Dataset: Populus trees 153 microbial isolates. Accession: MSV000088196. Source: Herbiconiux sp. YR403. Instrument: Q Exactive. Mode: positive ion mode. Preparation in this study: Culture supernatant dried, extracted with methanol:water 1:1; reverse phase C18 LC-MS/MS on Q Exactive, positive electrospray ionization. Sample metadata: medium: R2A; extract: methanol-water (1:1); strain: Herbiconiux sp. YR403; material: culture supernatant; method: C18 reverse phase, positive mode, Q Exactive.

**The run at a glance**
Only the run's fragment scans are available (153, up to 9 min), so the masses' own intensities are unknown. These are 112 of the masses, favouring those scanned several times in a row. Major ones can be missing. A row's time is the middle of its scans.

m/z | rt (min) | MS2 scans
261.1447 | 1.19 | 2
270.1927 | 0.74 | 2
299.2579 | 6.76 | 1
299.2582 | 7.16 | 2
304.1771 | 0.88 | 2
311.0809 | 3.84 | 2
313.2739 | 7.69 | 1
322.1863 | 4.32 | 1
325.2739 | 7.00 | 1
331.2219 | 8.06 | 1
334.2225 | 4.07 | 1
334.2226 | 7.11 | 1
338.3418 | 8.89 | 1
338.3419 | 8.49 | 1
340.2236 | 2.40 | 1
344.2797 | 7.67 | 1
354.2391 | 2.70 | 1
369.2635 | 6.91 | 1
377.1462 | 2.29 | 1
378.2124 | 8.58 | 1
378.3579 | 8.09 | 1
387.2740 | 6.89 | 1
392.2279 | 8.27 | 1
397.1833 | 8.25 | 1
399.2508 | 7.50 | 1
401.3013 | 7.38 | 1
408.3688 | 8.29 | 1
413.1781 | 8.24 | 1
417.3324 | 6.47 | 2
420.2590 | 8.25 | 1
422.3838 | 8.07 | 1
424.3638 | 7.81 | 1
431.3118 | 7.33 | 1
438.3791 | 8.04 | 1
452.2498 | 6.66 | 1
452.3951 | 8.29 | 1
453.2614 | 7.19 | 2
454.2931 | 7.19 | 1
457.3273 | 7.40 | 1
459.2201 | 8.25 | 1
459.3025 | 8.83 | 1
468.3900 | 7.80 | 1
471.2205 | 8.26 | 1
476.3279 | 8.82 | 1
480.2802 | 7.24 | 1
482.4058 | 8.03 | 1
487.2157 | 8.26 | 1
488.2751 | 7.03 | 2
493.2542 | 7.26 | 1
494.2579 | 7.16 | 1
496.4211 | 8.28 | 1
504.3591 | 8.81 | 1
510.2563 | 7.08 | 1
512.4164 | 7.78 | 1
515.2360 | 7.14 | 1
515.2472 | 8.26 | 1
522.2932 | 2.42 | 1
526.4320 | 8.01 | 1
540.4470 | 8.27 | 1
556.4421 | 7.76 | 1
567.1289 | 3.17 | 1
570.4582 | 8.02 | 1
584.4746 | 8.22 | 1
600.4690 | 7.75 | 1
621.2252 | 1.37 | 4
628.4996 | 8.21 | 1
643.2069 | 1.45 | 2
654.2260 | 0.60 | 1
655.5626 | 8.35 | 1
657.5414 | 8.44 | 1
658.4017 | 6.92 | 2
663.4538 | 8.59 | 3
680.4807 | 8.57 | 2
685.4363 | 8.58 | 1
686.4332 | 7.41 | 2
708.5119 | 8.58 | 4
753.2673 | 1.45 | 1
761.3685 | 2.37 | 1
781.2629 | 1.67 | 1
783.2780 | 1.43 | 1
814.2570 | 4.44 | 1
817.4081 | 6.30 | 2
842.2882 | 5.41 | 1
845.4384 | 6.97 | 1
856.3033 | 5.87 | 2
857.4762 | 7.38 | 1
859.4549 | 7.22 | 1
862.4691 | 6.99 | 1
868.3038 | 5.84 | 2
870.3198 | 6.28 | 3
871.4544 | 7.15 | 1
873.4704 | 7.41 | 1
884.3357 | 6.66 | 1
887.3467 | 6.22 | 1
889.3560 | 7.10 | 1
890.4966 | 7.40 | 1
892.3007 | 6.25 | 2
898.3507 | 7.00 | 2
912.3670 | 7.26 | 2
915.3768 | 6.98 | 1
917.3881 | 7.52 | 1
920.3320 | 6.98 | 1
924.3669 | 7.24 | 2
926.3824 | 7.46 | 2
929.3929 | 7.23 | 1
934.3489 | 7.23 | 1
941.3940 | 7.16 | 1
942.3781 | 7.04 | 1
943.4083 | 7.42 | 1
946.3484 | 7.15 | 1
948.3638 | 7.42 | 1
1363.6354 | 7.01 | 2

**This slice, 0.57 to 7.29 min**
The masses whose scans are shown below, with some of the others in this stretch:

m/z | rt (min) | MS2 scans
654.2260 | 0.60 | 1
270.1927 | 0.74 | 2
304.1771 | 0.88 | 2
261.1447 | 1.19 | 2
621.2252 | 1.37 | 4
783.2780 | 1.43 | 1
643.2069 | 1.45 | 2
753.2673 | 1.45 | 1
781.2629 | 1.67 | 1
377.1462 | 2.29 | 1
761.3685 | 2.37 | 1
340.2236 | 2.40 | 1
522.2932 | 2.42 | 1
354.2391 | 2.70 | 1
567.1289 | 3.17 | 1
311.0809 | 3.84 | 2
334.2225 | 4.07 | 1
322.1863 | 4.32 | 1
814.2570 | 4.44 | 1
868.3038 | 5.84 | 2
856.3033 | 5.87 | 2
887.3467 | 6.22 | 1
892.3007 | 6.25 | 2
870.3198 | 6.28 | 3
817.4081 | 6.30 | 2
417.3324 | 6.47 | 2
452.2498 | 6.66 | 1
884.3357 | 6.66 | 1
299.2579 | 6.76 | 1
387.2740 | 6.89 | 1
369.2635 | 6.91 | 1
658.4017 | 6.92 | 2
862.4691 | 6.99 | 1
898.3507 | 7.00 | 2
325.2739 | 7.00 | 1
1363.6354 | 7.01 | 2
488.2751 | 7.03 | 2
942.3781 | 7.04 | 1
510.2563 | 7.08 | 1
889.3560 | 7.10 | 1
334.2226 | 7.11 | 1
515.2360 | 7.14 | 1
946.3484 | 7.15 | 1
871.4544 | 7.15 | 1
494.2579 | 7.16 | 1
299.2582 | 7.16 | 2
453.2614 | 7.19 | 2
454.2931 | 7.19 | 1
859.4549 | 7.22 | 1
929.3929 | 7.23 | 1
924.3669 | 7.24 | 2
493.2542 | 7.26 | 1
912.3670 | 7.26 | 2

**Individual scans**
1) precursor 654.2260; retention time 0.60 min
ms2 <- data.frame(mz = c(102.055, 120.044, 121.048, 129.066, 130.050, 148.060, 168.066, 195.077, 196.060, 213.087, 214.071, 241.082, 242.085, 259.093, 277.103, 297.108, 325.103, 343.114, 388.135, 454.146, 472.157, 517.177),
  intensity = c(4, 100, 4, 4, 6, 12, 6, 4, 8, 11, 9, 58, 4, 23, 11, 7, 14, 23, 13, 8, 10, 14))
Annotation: Likely formula C27H35N5O14 ([M+H]+, ion C27H36N5O14+). Confidence 0.92. Class: Carboxylic acids and derivatives.
Candidates for C27H35N5O14 [M+H]+, with the chance of each: Nc1ccc(C(=O)NC(CCC(=O)NC(CCC(=O)NC(CCC(=O)NC(CCC(=O)O)C(=O)O)C(=O)O)C(=O)O)C(=O)O)cc1 (in silico) (0.22) | other (0.78)
Annotated peaks: 517.177 = C20H29N4O12+ | 472.157 = C19H26N3O11+ | 454.146 = C19H24N3O10+ | 388.135 = C15H22N3O9+ | 343.114 = C14H19N2O8+ | 325.103 = C14H17N2O7+ | 297.108 = C13H17N2O6+ | 277.103 = C10H17N2O7+ | 259.093 = C10H15N2O6+ | 241.082 = C10H13N2O5+ | 214.071 = C9H12NO5+ | 213.087 = C9H13N2O4+ | 196.060 = C9H10NO4+ | 168.066 = C8H10NO3+ | 148.060 = C5H10NO4+ | 130.050 = C5H8NO3+ | 120.044 = C7H6NO+

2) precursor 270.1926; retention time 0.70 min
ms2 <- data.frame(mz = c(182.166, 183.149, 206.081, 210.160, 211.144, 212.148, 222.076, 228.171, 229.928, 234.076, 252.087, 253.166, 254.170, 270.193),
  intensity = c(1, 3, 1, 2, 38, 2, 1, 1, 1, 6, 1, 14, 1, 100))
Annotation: Likely formula C12H23N5O2 ([M+H]+, ion C12H24N5O2+). Confidence 0.98. Class: Carboxylic acids and derivatives.
Candidates for C12H23N5O2 [M+H]+, with the chance of each: cyclo(L-Leu-Arg), CC(C)CC1NC(=O)C(CCCNC(=N)N)NC1=O (0.43) | CCC(C)C1NC(=O)C(CCCNC(=N)N)NC1=O (in silico) (0.04) | other (0.53)
Annotated peaks: 270.193 = C12H24N5O2+ (precursor) | 253.166 = C12H21N4O2+ (loss of NH3) | 211.144 = C11H19N2O2+ (loss of CH5N3) | 210.160 = C11H20N3O+ (loss of CH4N2O) | 183.149 = C10H19N2O+ (loss of C2H5N3O)

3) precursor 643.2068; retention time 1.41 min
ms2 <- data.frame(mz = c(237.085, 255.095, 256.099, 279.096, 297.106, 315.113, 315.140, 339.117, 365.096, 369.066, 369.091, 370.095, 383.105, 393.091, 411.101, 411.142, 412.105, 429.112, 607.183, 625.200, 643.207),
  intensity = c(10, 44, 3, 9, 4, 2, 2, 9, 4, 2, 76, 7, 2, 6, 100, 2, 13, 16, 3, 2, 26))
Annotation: Tentative composition C24H36N4NaO15+. Confidence 0.61.
Annotated peaks: 643.207 = C24H36N4NaO15+ (precursor) | 369.091 = C13H18N2NaO9+ | 365.096 = C14H18N2NaO8+ | 339.117 = C13H20N2NaO7+ | 279.096 = C11H16N2NaO5+ | 255.095 = C9H16N2NaO5+ | 237.085 = C9H14N2NaO4+

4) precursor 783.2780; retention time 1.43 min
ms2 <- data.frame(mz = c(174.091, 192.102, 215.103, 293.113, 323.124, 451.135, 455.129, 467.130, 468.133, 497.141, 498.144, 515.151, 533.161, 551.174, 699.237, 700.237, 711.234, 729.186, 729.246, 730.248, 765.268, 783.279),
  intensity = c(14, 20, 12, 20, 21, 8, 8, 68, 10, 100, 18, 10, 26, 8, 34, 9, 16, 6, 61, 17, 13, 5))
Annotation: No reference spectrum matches. Formula: undetermined. Neutral losses: H2O to 765.268, 3 H2O to 729.246.

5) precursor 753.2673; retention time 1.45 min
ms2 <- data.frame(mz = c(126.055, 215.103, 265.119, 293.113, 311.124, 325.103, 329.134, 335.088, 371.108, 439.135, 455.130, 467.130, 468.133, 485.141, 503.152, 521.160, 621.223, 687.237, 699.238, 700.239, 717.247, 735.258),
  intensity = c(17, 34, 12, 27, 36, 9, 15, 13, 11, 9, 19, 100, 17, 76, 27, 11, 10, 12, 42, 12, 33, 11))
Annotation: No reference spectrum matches. Tentative formulas, best first: C29H45N4O19+ 0.61. If right, neutral C29H44N4O19, [M+H]+. If C29H45N4O19+: fragments: 735.258 C29H43N4O18+, 717.247 C29H41N4O17+, 699.238 C29H39N4O16+, 687.237 C28H39N4O16+, 503.152 C20H27N2O13+, 485.141 C20H25N2O12+, 467.130 C20H23N2O11+, 455.130 C19H23N2O11+, 439.135 C19H23N2O10+, 335.088 C15H15N2O7+, 325.103 C14H17N2O7+, 311.124 C14H19N2O6+, 293.113 C14H17N2O5+, 265.119 C13H17N2O4+, 215.103 C9H15N2O4+, 126.055 C6H8NO2+. Neutral losses: H2O to 735.258, 2 H2O to 717.247, 3 H2O to 699.238.

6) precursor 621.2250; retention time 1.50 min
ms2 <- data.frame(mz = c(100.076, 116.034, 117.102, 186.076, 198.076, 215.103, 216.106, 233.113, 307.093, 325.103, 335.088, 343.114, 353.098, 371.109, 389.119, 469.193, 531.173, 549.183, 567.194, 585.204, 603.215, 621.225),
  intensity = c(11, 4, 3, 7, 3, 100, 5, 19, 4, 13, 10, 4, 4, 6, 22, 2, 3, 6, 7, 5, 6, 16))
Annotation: Tentative composition C24H37N4O15+. Confidence 0.59.
Annotated peaks: 621.225 = C24H37N4O15+ (precursor) | 603.215 = C24H35N4O14+ (loss of H2O) | 585.204 = C24H33N4O13+ (loss of 2 H2O) | 567.194 = C24H31N4O12+ (loss of 3 H2O) | 389.119 = C15H21N2O10+ | 371.109 = C15H19N2O9+ | 335.088 = C15H15N2O7+ | 325.103 = C14H17N2O7+ | 233.113 = C9H17N2O5+ | 215.103 = C9H15N2O4+ | 186.076 = C8H12NO4+ | 100.076 = C5H10NO+

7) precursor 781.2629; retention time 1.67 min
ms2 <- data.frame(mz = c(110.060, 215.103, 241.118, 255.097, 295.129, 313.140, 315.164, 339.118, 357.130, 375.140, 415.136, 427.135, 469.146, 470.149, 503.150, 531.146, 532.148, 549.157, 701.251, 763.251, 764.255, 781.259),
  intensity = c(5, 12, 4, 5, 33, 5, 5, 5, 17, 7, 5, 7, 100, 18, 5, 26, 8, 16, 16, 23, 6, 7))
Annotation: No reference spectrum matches. Formula: undetermined. Neutral losses: H2O to 763.251. Low-mass fragments fit 110.060 C6H8NO+.

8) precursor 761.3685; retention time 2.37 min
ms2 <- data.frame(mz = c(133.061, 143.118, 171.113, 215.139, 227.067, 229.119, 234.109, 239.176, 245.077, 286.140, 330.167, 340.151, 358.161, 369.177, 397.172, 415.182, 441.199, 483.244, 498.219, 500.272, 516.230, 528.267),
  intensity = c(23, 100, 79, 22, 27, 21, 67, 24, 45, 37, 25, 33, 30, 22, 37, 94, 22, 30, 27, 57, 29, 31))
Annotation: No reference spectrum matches. Formula: undetermined. Low-mass fragments fit 171.113 C8H15N2O2+, 143.118 C7H15N2O+.

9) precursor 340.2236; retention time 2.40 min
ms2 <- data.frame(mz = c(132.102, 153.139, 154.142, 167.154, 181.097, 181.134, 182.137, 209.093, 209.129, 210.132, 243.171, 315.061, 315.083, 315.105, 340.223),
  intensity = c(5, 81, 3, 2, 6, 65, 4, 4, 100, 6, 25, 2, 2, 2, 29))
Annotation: Likely formula C17H29N3O4 ([M+H]+, ion C17H30N3O4+). Confidence 0.98.
Annotated peaks: 340.223 = C17H30N3O4+ (precursor) | 243.171 = C12H23N2O3+ (loss of C5H7NO) | 209.129 = C11H17N2O2+ | 209.093 = C10H13N2O3+ | 181.134 = C10H17N2O+ | 181.097 = C9H13N2O2+ | 153.139 = C9H17N2+ | 132.102 = C6H14NO2+

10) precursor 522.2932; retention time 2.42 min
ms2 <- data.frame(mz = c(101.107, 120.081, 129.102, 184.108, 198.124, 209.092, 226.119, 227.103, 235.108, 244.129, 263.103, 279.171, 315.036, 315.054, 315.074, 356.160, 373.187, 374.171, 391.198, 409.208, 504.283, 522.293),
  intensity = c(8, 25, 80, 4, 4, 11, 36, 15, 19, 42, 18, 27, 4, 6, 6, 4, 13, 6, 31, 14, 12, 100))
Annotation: Likely formula C25H39N5O7 ([M+H]+, ion C25H40N5O7+). Confidence 1.00. Class: Polypeptides.
Candidates for C25H39N5O7 [M+H]+, with the chance of each: CCC(C)C(NC(=O)C(Cc1ccccc1)NC(=O)C(CC(=O)O)NC(=O)C(N)CCCCN)C(=O)O (in silico) (0.11) | CC(C)CC(NC(=O)C(Cc1ccccc1)NC(=O)C(CC(=O)O)NC(=O)C(N)CCCCN)C(=O)O (in silico) (0.07) | other (0.82)
Annotated peaks: 522.293 = C25H40N5O7+ (precursor) | 504.283 = C25H38N5O6+ (loss of H2O) | 409.208 = C19H29N4O6+ | 391.198 = C19H27N4O5+ | 374.171 = C19H24N3O5+ | 373.187 = C19H25N4O4+ | 279.171 = C15H23N2O3+ | 263.103 = C13H15N2O4+ | 244.129 = C10H18N3O4+ | 235.108 = C12H15N2O3+ | 227.103 = C10H15N2O4+ | 226.119 = C10H16N3O3+ | 209.092 = C10H13N2O3+ | 198.124 = C9H16N3O2+ | 184.108 = C8H14N3O2+ | 129.102 = C6H13N2O+ | 120.081 = C8H10N+ | 101.107 = C5H13N2+

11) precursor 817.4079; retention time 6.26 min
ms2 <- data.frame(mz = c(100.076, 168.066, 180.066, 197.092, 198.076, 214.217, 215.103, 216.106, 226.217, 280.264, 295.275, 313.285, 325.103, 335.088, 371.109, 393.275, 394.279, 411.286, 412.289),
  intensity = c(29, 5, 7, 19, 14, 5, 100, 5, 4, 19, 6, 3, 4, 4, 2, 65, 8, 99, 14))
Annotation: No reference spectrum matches. Formula: undetermined. Low-mass fragments fit 168.066 C8H10NO3+, 100.076 C5H10NO+.

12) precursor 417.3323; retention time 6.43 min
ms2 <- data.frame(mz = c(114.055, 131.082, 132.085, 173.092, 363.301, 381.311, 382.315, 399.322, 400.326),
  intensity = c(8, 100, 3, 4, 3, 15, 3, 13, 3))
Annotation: Likely formula C22H44N2O5 ([M+H]+, ion C22H45N2O5+). Confidence 0.98. Class: Carboxylic acids and derivatives.
Annotated peaks: 399.322 = C22H43N2O4+ (loss of H2O) | 381.311 = C22H41N2O3+ (loss of 2 H2O) | 131.082 = C5H11N2O2+ | 114.055 = C5H8NO2+

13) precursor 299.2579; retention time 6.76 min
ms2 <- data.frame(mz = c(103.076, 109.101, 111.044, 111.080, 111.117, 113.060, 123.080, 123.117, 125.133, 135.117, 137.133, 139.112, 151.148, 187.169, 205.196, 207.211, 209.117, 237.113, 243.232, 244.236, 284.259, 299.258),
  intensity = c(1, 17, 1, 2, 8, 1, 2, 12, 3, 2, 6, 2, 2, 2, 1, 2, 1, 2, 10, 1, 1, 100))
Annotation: The ion is C18H35O3+. Confidence 0.98.
Annotated peaks: 299.258 = C18H35O3+ (precursor) | 243.232 = C15H31O2+ (loss of C3H4O) | 207.211 = C15H27+ (loss of C3H8O3) | 205.196 = C15H25+ | 187.169 = C11H23O2+ | 151.148 = C11H19+ | 139.112 = C9H15O+ | 137.133 = C10H17+ | 135.117 = C10H15+ | 125.133 = C9H17+ | 123.117 = C9H15+ | 123.080 = C8H11O+ | 113.060 = C6H9O2+ | 111.117 = C8H15+ | 111.080 = C7H11O+ | 111.044 = C6H7O2+ | 109.101 = C8H13+ | 103.076 = C5H11O2+

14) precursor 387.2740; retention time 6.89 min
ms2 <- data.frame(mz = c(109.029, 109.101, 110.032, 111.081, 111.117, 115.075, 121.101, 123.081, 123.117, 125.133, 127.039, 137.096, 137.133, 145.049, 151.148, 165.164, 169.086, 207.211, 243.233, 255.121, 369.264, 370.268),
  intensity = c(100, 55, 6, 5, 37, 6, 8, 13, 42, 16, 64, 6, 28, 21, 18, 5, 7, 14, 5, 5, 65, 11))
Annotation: Tentative composition C21H39O6+. Confidence 0.64.
Annotated peaks: 369.264 = C21H37O5+ (loss of H2O) | 243.233 = C15H31O2+ | 207.211 = C15H27+ | 169.086 = C9H13O3+ | 165.164 = C12H21+ | 151.148 = C11H19+ | 145.049 = C6H9O4+ | 137.133 = C10H17+ | 137.096 = C9H13O+ | 127.039 = C6H7O3+ | 125.133 = C9H17+ | 123.117 = C9H15+ | 123.081 = C8H11O+ | 121.101 = C9H13+ | 115.075 = C6H11O2+ | 111.117 = C8H15+ | 111.081 = C7H11O+ | 109.101 = C8H13+ | 109.029 = C6H5O2+

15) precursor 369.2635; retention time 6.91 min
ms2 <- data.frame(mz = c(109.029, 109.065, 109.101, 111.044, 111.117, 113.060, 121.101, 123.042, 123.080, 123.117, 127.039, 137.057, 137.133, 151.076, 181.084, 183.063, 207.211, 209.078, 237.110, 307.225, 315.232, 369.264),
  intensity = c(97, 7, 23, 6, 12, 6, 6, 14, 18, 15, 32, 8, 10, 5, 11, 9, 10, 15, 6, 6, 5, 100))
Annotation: Tentative composition C21H37O5+. Confidence 0.83.
Annotated peaks: 369.264 = C21H37O5+ (precursor) | 315.232 = C21H31O2+ (loss of 3 H2O) | 207.211 = C15H27+ | 151.076 = C9H11O2+ | 137.133 = C10H17+ | 127.039 = C6H7O3+ | 123.117 = C9H15+ | 123.080 = C8H11O+ | 121.101 = C9H13+ | 113.060 = C6H9O2+ | 111.117 = C8H15+ | 111.044 = C6H7O2+ | 109.101 = C8H13+ | 109.065 = C7H9O+ | 109.029 = C6H5O2+

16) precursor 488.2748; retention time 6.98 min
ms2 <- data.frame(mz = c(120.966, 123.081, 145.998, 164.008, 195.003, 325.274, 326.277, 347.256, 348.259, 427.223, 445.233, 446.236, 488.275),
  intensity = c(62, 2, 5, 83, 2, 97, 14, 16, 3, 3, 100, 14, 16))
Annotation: Likely formula C22H44NO7P ([M+Na]+, ion C22H44NNaO7P+). Confidence 0.96. Class: Glycerophospholipids.
Annotated peaks: 488.275 = C22H44NNaO7P+ (precursor) | 445.233 = C20H39NaO7P+ (loss of C2H5N) | 347.256 = C20H36NaO3+ | 325.274 = C20H37O3+ | 164.008 = C2H8NNaO4P+ | 145.998 = C2H6NNaO3P+

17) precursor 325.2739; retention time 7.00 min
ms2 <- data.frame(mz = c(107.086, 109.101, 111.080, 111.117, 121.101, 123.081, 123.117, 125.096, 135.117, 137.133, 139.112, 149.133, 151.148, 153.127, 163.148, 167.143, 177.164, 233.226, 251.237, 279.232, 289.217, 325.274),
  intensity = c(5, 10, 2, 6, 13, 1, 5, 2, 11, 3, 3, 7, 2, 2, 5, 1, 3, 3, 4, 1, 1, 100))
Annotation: Tentative composition C20H37O3+. This spectrum alone may not be enough to confirm it. Confidence 0.77.
Annotated peaks: 325.274 = C20H37O3+ (precursor) | 279.232 = C18H31O2+ (loss of C2H6O) | 251.237 = C17H31O+ (loss of C3H6O2) | 233.226 = C17H29+ (loss of C3H8O3) | 177.164 = C13H21+ | 167.143 = C11H19O+ | 163.148 = C12H19+ | 153.127 = C10H17O+ | 151.148 = C11H19+ | 149.133 = C11H17+ | 139.112 = C9H15O+ | 137.133 = C10H17+ | 135.117 = C10H15+ | 125.096 = C8H13O+ | 123.117 = C9H15+ | 123.081 = C8H11O+ | 121.101 = C9H13+ | 111.117 = C8H15+ | 111.080 = C7H11O+ | 109.101 = C8H13+ | 107.086 = C8H11+

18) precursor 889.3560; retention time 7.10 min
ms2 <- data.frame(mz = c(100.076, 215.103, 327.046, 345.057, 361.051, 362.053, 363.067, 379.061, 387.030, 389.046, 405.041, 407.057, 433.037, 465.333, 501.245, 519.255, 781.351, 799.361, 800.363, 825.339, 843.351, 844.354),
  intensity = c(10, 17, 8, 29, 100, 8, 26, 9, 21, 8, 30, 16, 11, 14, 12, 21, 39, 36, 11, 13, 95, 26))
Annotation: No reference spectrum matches. Formula: undetermined. Neutral losses: CH2O2 to 843.351, CH2O2 + H2O to 825.339. Low-mass fragments fit 100.076 C5H10NO+.

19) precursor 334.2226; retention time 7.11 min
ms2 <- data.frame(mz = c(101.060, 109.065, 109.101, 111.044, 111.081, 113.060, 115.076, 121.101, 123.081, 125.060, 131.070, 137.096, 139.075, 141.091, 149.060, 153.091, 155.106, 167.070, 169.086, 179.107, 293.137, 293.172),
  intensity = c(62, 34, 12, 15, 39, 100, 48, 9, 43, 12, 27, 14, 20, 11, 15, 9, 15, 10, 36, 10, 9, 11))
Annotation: Likely formula C16H28O6 ([M+NH4]+, ion C16H32NO6+). Confidence 0.86.
Annotated peaks: 179.107 = C11H15O2+ | 169.086 = C9H13O3+ | 167.070 = C9H11O3+ | 155.106 = C9H15O2+ | 153.091 = C9H13O2+ | 149.060 = C9H9O2+ | 141.091 = C8H13O2+ | 139.075 = C8H11O2+ | 137.096 = C9H13O+ | 131.070 = C6H11O3+ | 125.060 = C7H9O2+ | 123.081 = C8H11O+ | 121.101 = C9H13+ | 115.076 = C6H11O2+ | 113.060 = C6H9O2+ | 111.081 = C7H11O+ | 111.044 = C6H7O2+ | 109.101 = C8H13+ | 109.065 = C7H9O+ | 101.060 = C5H9O2+

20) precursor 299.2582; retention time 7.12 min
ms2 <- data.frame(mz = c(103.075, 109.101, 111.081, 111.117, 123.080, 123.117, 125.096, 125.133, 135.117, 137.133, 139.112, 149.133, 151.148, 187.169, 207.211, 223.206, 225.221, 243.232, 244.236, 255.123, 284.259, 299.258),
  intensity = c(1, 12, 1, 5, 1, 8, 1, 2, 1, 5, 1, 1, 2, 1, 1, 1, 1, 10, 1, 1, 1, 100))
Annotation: The ion is C18H35O3+. Confidence 0.98.
Annotated peaks: 299.258 = C18H35O3+ (precursor) | 243.232 = C15H31O2+ (loss of C3H4O) | 225.221 = C15H29O+ (loss of C3H6O2) | 223.206 = C15H27O+ (loss of C3H8O2) | 207.211 = C15H27+ (loss of C3H8O3) | 187.169 = C11H23O2+ | 151.148 = C11H19+ | 149.133 = C11H17+ | 139.112 = C9H15O+ | 137.133 = C10H17+ | 135.117 = C10H15+ | 125.133 = C9H17+ | 125.096 = C8H13O+ | 123.117 = C9H15+ | 123.080 = C8H11O+ | 111.117 = C8H15+ | 111.081 = C7H11O+ | 109.101 = C8H13+ | 103.075 = C5H11O2+

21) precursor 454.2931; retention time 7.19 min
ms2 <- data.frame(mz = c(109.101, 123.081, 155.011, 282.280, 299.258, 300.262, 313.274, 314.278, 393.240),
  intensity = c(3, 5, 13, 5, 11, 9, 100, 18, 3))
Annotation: Fragments are those of a lysophosphatidylethanolamine. Mass fits LPE 16:0, C21H44NO7P, as [M+H]+.
Annotated peaks: 313.274 = C19H37O3+ | 299.258 = C18H35O3+ | 282.280 = C18H36NO+ | 155.011 = C3H8O5P+ | 123.081 = C8H11O+

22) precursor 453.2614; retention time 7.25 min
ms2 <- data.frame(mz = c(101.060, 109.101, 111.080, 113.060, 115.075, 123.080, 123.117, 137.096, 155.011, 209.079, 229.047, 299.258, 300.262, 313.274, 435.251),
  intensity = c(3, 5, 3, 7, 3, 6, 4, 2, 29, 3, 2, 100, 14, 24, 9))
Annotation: Likely the lipid LPG 15:0 (C21H43O9P, [M+H-H2O]+). Confidence 0.71.
Annotated peaks: 435.251 = C21H40O7P+ (loss of H2O) | 313.274 = C19H37O3+ | 299.258 = C18H35O3+ | 155.011 = C3H8O5P+ | 123.117 = C9H15+ | 123.080 = C8H11O+ | 113.060 = C6H9O2+ | 109.101 = C8H13+

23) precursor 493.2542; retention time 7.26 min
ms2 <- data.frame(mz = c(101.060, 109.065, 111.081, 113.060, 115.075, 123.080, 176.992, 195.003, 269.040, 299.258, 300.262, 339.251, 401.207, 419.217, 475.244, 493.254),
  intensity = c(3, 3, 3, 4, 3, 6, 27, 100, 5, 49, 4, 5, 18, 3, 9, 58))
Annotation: [M+Na]+ of LPG 15:0, C21H43O9P. Confidence 0.92.
Annotated peaks: 493.254 = C21H43NaO9P+ (precursor) | 475.244 = C21H41NaO8P+ (loss of H2O) | 401.207 = C18H35NaO6P+ (loss of C3H8O3) | 339.251 = C18H36NaO4+ | 299.258 = C18H35O3+ | 269.040 = C6H15NaO8P+ | 195.003 = C3H9NaO6P+ | 176.992 = C3H7NaO5P+ | 123.080 = C8H11O+ | 113.060 = C6H9O2+

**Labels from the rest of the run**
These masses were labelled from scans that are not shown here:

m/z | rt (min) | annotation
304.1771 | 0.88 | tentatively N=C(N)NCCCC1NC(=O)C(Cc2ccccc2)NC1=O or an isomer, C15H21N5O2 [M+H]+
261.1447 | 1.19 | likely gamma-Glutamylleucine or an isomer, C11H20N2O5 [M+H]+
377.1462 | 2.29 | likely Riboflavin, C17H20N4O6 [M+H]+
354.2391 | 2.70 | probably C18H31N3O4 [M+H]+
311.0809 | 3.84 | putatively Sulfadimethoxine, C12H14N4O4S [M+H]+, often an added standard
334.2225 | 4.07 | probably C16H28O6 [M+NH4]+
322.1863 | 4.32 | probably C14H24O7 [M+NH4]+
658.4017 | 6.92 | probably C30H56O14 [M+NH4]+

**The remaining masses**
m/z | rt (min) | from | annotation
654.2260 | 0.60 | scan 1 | probably C27H35N5O14 [M+H]+
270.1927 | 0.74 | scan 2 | probably C12H23N5O2 [M+H]+
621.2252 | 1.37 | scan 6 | tentatively C24H37N4O15+
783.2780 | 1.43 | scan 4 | unknown
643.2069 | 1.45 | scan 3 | tentatively C24H36N4NaO15+
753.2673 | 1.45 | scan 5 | unknown
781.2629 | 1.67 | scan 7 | unknown
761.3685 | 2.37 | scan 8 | unknown
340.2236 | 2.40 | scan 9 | probably C17H29N3O4 [M+H]+
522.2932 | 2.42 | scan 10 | probably C25H39N5O7 [M+H]+
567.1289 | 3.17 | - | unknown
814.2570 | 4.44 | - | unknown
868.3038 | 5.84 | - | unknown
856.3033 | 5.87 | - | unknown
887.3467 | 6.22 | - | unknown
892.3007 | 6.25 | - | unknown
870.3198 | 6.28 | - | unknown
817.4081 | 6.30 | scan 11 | unknown
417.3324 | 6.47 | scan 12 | probably C22H44N2O5 [M+H]+
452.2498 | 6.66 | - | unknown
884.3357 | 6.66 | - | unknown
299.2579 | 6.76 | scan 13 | C18H35O3+
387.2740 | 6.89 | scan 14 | tentatively C21H39O6+
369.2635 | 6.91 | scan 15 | tentatively C21H37O5+
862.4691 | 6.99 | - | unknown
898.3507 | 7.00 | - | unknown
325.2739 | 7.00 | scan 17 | tentatively C20H37O3+
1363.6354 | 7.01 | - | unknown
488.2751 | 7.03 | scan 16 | probably C22H44NO7P [M+Na]+
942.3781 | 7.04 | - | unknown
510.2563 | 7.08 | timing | probably [M+2Na-H]+ of the molecule that gives 488.2751 (C22H44NO7P)
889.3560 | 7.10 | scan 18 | unknown
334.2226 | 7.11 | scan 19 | probably C16H28O6 [M+NH4]+
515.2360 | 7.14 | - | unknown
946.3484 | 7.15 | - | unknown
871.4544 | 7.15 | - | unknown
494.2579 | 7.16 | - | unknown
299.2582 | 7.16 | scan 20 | C18H35O3+
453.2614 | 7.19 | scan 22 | likely LPG 15:0, C21H43O9P [M+H-H2O]+
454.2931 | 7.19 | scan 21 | LPE 16:0, C21H44NO7P [M+H]+
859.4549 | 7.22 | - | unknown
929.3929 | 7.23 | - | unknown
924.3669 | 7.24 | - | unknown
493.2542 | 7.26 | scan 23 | LPG 15:0, C21H43O9P [M+Na]+
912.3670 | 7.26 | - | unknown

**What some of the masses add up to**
- At 7.03 min, 2 masses probably come from one molecule, C22H44NO7P: 488.2751 [M+Na]+ and 510.2563 [M+2Na-H]+.